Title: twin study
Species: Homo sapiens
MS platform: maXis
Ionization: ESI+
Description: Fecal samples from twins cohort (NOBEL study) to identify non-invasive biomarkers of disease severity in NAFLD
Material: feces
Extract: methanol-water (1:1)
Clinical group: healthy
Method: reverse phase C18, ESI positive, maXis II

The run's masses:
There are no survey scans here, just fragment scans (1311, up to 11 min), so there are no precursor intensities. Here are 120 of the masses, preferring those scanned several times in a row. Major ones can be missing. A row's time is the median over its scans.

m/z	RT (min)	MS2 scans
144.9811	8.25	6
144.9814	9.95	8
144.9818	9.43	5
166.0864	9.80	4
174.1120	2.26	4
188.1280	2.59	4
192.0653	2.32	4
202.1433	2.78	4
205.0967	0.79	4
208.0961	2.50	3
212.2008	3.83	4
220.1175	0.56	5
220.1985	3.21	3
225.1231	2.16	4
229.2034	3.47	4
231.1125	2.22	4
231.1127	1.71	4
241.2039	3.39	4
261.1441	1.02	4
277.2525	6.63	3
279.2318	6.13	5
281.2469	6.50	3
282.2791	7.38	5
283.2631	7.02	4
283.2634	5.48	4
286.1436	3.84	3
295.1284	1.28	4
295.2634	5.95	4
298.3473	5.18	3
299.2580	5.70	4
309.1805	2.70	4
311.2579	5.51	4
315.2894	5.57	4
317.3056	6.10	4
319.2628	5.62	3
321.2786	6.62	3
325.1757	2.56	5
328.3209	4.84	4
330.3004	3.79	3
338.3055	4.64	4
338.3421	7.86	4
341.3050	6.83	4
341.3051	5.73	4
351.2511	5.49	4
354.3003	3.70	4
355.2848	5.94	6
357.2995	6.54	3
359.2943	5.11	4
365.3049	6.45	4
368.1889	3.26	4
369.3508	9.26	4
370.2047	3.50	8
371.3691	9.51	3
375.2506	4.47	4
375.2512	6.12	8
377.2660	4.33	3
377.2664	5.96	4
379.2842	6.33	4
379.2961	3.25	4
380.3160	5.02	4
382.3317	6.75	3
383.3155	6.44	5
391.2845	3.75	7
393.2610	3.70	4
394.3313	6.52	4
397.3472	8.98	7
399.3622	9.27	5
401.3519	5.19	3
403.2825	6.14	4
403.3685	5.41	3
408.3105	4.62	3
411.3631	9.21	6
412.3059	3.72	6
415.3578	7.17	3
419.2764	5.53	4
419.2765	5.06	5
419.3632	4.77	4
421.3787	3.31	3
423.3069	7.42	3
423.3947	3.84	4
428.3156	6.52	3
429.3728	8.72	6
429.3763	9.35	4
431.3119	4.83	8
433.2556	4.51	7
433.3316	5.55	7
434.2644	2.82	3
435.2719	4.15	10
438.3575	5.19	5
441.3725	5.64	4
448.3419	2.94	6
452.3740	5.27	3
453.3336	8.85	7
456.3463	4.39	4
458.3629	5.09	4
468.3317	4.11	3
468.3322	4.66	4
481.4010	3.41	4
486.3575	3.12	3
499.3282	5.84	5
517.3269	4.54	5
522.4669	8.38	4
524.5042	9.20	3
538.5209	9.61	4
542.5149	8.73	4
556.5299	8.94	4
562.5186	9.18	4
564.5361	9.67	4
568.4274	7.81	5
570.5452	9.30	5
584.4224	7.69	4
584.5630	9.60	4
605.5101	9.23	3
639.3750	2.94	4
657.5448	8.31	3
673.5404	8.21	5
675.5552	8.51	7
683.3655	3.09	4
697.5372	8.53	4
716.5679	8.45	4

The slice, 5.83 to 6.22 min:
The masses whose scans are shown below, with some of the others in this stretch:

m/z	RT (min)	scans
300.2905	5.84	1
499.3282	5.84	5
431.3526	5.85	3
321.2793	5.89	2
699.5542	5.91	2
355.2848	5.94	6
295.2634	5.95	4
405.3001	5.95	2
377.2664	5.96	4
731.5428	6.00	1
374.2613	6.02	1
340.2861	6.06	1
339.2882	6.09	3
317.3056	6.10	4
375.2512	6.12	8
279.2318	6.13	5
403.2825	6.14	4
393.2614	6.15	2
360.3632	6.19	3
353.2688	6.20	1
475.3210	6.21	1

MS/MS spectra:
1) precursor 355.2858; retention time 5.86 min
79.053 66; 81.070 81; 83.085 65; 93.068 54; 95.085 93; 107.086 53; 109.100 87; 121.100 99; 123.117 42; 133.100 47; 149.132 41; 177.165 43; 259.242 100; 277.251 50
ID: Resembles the [M+H]+ spectrum of Avocadene 2-acetate (C=CCCCCCCCCCCCC(O)CC(CO)OC(C)=O, m/z 329.2686); the precursor differs by +C2H2. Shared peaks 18, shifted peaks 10. Formula C21H38O4, [M+H]+. The formula is firmer than the structure.

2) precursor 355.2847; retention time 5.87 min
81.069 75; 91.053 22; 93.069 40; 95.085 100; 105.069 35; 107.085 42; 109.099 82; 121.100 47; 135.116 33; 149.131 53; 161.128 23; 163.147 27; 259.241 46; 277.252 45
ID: C21H39O4+; most likely C21H38O4 as [M+H]+. No structure assigned.
Possible structures for C21H38O4 [M+H]+ (probability):
- C=CCCCCCCCC(OC(C)=O)C1CC(O)C(CCCCC)O1 (0.07)
- C=CCCCCCCCC1OC(C(O)CCCCC)CC1OC(C)=O (0.05)
- other (0.88)

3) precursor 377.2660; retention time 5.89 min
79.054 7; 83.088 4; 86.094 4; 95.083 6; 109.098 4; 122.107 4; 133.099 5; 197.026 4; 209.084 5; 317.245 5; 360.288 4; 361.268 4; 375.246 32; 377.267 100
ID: Elutes with scan 1, and together they fit one molecule, C21H38O4, as [M+H]+ there and [M+Na]+ here. So this ion is probably C21H38NaO4+.

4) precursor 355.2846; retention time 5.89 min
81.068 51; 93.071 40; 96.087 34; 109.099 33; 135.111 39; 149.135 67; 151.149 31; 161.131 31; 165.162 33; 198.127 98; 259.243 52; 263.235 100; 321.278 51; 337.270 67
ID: A weak lead: MG 18:2, C21H38O4, [M+H]+. Much of the strong signal is not assigned to this ion.

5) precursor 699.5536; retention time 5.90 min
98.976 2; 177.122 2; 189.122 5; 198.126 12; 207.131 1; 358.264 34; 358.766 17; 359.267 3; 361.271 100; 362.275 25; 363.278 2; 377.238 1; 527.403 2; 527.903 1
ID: Tentative composition C42H76NaO6+.

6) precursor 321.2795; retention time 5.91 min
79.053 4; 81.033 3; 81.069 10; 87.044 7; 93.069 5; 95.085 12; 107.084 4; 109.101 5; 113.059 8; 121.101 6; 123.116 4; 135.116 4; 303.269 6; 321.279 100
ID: The ion is C21H37O2+.

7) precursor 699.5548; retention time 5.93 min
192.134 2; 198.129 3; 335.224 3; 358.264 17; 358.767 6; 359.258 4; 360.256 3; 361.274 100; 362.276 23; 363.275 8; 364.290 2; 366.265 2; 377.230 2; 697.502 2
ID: Tentative composition C42H76NaO6+.

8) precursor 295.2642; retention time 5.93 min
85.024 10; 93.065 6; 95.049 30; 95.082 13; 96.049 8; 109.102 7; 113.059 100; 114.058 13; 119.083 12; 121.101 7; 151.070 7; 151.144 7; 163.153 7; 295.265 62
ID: Small ions: 121.101 C9H13+. Tentative formulas, best first: C19H35O2+ 0.23. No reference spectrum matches.

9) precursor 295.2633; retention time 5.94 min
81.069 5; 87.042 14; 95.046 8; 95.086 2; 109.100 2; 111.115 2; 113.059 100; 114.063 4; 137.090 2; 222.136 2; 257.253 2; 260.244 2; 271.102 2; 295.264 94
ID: Tentative formulas, best first: C19H35O2+ 0.69. Assuming C19H35O2+: fragments: 113.059 C6H9O2+, 81.069 C6H9+. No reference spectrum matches.

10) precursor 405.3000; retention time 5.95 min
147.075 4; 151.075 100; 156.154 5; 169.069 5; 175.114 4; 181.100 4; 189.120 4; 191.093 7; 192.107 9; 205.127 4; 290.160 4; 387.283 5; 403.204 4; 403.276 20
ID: [M+H]+ of C25H40O4; a weak lead is 11'-Carboxy-gamma-chromanol, Cc1c(O)cc2c(c1C)OC(C)(CCCC(C)CCCC(C)CCC(=O)O)CC2 or something close to it.

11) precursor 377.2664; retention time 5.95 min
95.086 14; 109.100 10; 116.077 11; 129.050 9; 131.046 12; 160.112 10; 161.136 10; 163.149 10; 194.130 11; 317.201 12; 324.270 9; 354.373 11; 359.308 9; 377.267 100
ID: Comes out with scan 4, and together they fit one molecule, C21H38O4, as [M+H]+ there and [M+Na]+ here. That would make the ion C21H38NaO4+.

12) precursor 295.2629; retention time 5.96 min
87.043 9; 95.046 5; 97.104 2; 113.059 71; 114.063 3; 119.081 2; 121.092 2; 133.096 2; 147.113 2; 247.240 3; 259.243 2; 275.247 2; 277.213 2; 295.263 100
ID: Tentative composition C19H35O2+. This scan alone may not settle the call.
Possible structures for C19H34O2 [M+H]+ (probability):
- butan-2-yl (2E,4E)-3,7,11-trimethyldodeca-2,4-dienoate, CCC(C)OC(=O)C=C(C)C=CCC(C)CCCC(C)C (0.08)
- 2-methylpropyl (2E,4E)-3,7,11-trimethyldodeca-2,4-dienoate, CC(C=CCC(C)CCCC(C)C)=CC(=O)OCC(C)C (0.07)
- propan-2-yl 3,7,10,11-tetramethyldodeca-2,4-dienoate, CC(C=CCC(C)CCC(C)C(C)C)=CC(=O)OC(C)C (0.04)
- propan-2-yl 3,7,12-trimethyltrideca-2,4-dienoate, CC(C=CCC(C)CCCCC(C)C)=CC(=O)OC(C)C (0.03)
- [(2E)-3,7-dimethylocta-2,6-dienyl] nonanoate, CCCCCCCCC(=O)OCC=C(C)CCC=C(C)C (0.03)
- other (0.75)

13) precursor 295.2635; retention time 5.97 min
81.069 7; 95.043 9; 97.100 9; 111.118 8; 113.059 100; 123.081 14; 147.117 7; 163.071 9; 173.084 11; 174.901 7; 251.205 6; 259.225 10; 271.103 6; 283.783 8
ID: Tentative composition C19H35O2+.
Possible structures for C19H34O2 [M+H]+ (probability):
- butan-2-yl (2E,4E)-3,7,11-trimethyldodeca-2,4-dienoate, CCC(C)OC(=O)C=C(C)C=CCC(C)CCCC(C)C (0.13)
- 2-methylpropyl (2E,4E)-3,7,11-trimethyldodeca-2,4-dienoate, CC(C=CCC(C)CCCC(C)C)=CC(=O)OCC(C)C (0.11)
- propan-2-yl 3,7,10,11-tetramethyldodeca-2,4-dienoate, CC(C=CCC(C)CCC(C)C(C)C)=CC(=O)OC(C)C (0.06)
- propan-2-yl 3,7,12-trimethyltrideca-2,4-dienoate, CC(C=CCC(C)CCCCC(C)C)=CC(=O)OC(C)C (0.06)
- [(2E)-3,7-dimethylocta-2,6-dienyl] nonanoate, CCCCCCCCC(=O)OCC=C(C)CCC=C(C)C (0.04)
- other (0.60)

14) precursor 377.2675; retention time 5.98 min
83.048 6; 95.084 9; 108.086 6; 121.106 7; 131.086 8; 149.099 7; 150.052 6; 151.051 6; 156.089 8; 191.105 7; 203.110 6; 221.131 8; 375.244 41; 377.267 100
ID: Comes out with scan 4, and together they fit one molecule, C21H38O4, as [M+H]+ there and [M+Na]+ here. The ion is then C21H38NaO4+.

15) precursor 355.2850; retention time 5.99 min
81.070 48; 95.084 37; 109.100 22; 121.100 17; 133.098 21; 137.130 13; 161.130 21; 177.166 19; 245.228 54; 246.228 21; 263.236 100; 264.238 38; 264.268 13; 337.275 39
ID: Losses from the precursor: H2O to 337.275. Likely the lipid MG 18:2 (C21H38O4, [M+H]+).

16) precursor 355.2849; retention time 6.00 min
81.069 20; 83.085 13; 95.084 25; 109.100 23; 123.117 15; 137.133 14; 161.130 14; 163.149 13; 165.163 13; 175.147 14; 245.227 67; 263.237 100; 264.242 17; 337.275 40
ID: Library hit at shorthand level: MG 18:2 | C21H38O4 | [M+H]+. (monoacylglycerol)

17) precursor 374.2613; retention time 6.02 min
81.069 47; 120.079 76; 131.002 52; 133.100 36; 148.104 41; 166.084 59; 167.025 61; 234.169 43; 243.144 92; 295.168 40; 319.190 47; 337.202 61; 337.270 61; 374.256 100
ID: Small ions: 133.100 C10H13+, 81.069 C6H9+. Formula: undetermined. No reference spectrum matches.

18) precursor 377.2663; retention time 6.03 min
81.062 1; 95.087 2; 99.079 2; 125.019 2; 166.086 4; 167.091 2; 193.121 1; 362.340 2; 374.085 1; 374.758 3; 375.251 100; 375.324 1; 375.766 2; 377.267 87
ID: Appears at about the same time as scan 15, and the two masses fit one molecule, C21H38O4, as [M+H]+ there and [M+Na]+ here. That would make the ion C21H38NaO4+.

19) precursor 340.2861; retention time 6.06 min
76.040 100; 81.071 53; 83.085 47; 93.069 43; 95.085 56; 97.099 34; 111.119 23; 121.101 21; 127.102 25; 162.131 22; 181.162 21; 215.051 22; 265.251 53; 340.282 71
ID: C20H38NO3+; most likely C20H37NO3 as [M+H]+. No structure assigned.

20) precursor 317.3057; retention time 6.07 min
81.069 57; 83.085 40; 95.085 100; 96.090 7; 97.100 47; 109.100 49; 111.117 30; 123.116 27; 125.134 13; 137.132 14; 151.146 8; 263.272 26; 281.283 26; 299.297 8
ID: Peaks explained: 95.085 C7H11+, 81.069 C6H9+. C19H41O3+; most likely C19H40O3 as [M+H]+. No structure assigned. Likely class: Fatty Acyls.

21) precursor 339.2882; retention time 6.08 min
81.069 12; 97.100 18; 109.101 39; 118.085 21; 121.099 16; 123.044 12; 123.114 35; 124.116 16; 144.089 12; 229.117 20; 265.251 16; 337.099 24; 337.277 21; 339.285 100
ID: Elutes with scan 20, and the two masses fit one molecule, C19H40O3, as [M+H]+ there and [M+Na]+ here. From this scan alone: Small ions: 123.044 C7H7O2+, 118.085 C5H12NO2+, 109.101 C8H13+, 97.100 C7H13+, 81.069 C6H9+. Formula: undetermined. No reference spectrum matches.

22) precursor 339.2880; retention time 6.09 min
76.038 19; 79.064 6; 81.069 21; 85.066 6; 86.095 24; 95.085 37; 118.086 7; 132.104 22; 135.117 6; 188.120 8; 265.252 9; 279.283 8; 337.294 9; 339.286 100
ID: Appears at about the same time as scan 20, and the two masses fit one molecule, C19H40O3, as [M+H]+ there and [M+Na]+ here. Without that clue: Small ions: 118.086 C5H12NO2+, 95.085 C7H11+, 86.095 C5H12N+, 81.069 C6H9+, 76.038 C2H6NO2+. Formula: undetermined. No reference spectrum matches.

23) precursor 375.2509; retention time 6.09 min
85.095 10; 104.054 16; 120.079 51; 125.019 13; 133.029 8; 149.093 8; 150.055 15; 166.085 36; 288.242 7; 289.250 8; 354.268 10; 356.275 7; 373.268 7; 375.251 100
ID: Losses from the precursor: C3H2O3 to 289.250. Formula: undetermined. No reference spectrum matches.

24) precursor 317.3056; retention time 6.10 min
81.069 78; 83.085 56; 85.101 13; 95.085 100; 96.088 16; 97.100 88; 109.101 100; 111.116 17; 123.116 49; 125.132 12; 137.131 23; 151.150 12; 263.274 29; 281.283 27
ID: Assigned product ions: 109.101 C8H13+, 97.100 C7H13+, 95.085 C7H11+. C19H41O3+; most likely C19H40O3 as [M+H]+. No structure assigned. Likely class: Fatty Acyls.

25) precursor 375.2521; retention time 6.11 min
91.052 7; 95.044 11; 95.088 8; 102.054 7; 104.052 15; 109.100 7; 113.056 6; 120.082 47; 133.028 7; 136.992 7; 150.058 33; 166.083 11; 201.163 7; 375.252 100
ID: Small ions: 109.100 C8H13+, 102.054 C4H8NO2+. Formula: undetermined. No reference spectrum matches.

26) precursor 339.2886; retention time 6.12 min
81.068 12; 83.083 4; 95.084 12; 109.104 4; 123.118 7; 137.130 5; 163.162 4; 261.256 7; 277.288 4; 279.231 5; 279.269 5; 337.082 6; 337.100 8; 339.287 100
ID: Appears at about the same time as scan 20, and the two masses fit one molecule, C19H40O3, as [M+H]+ there and [M+Na]+ here. Without that clue: The ion is C21H39O3+. This scan alone may not settle the call.

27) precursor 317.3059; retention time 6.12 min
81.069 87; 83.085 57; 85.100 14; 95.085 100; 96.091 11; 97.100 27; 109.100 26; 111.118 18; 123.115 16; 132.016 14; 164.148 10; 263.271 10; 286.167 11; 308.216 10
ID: C19H41O3+; most likely C19H40O3 as [M+H]+. No structure assigned. Likely class: Fatty Acyls.

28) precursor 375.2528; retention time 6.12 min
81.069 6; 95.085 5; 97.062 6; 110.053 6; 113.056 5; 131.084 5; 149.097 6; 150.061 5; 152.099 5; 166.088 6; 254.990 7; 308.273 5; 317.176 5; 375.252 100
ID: Tentative composition C23H35O4+.

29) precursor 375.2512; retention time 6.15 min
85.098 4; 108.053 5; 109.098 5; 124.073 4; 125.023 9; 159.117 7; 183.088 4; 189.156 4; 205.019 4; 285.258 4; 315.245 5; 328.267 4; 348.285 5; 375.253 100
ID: Small ions: 159.117 C12H15+. Formula: undetermined. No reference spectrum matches.

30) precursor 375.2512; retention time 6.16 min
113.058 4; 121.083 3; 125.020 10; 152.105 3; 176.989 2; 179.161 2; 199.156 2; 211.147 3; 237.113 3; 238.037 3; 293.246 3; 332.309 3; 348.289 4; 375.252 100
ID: Formula: undetermined. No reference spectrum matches.

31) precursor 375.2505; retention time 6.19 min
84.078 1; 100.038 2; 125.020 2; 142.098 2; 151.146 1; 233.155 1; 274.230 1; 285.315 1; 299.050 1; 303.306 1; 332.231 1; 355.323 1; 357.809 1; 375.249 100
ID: Small ions: 100.038 C4H6NO2+. Formula: undetermined. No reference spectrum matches.

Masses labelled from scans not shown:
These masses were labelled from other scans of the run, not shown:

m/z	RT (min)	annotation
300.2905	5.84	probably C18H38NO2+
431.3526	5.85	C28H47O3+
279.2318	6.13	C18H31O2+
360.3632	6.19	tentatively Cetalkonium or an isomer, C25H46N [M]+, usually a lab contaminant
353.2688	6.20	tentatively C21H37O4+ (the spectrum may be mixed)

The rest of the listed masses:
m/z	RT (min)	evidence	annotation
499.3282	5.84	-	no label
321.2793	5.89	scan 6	C21H37O2+
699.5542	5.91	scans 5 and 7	tentatively C42H76NaO6+
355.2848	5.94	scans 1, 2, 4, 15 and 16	likely MG 18:2, C21H38O4 [M+H]+
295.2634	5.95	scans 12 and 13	tentatively C19H35O2+
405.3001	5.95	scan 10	tentatively 11'-Carboxy-gamma-chromanol or an isomer, C25H40O4 [M+H]+
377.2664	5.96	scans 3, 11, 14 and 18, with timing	probably [M+Na]+ of the molecule that gives 355.2848 (likely MG 18:2)
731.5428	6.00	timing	probably [2M+Na]+ of the molecule that gives 355.2848 (likely MG 18:2)
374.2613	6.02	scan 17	no label
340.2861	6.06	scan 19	probably C20H37NO3 [M+H]+
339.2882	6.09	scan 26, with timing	probably C21H39O3+, though it may just be [M+Na]+ of the molecule that gives 317.3056 (C19H40O3)
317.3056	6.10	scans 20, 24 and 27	probably C19H40O3 [M+H]+
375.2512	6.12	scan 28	tentatively C23H35O4+
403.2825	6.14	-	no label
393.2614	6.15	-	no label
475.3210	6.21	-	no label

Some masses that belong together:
- At 5.94 min, 3 masses probably come from one molecule, likely MG 18:2 (C21H38O4): 355.2848 [M+H]+, 377.2664 [M+Na]+ and 731.5428 [2M+Na]+.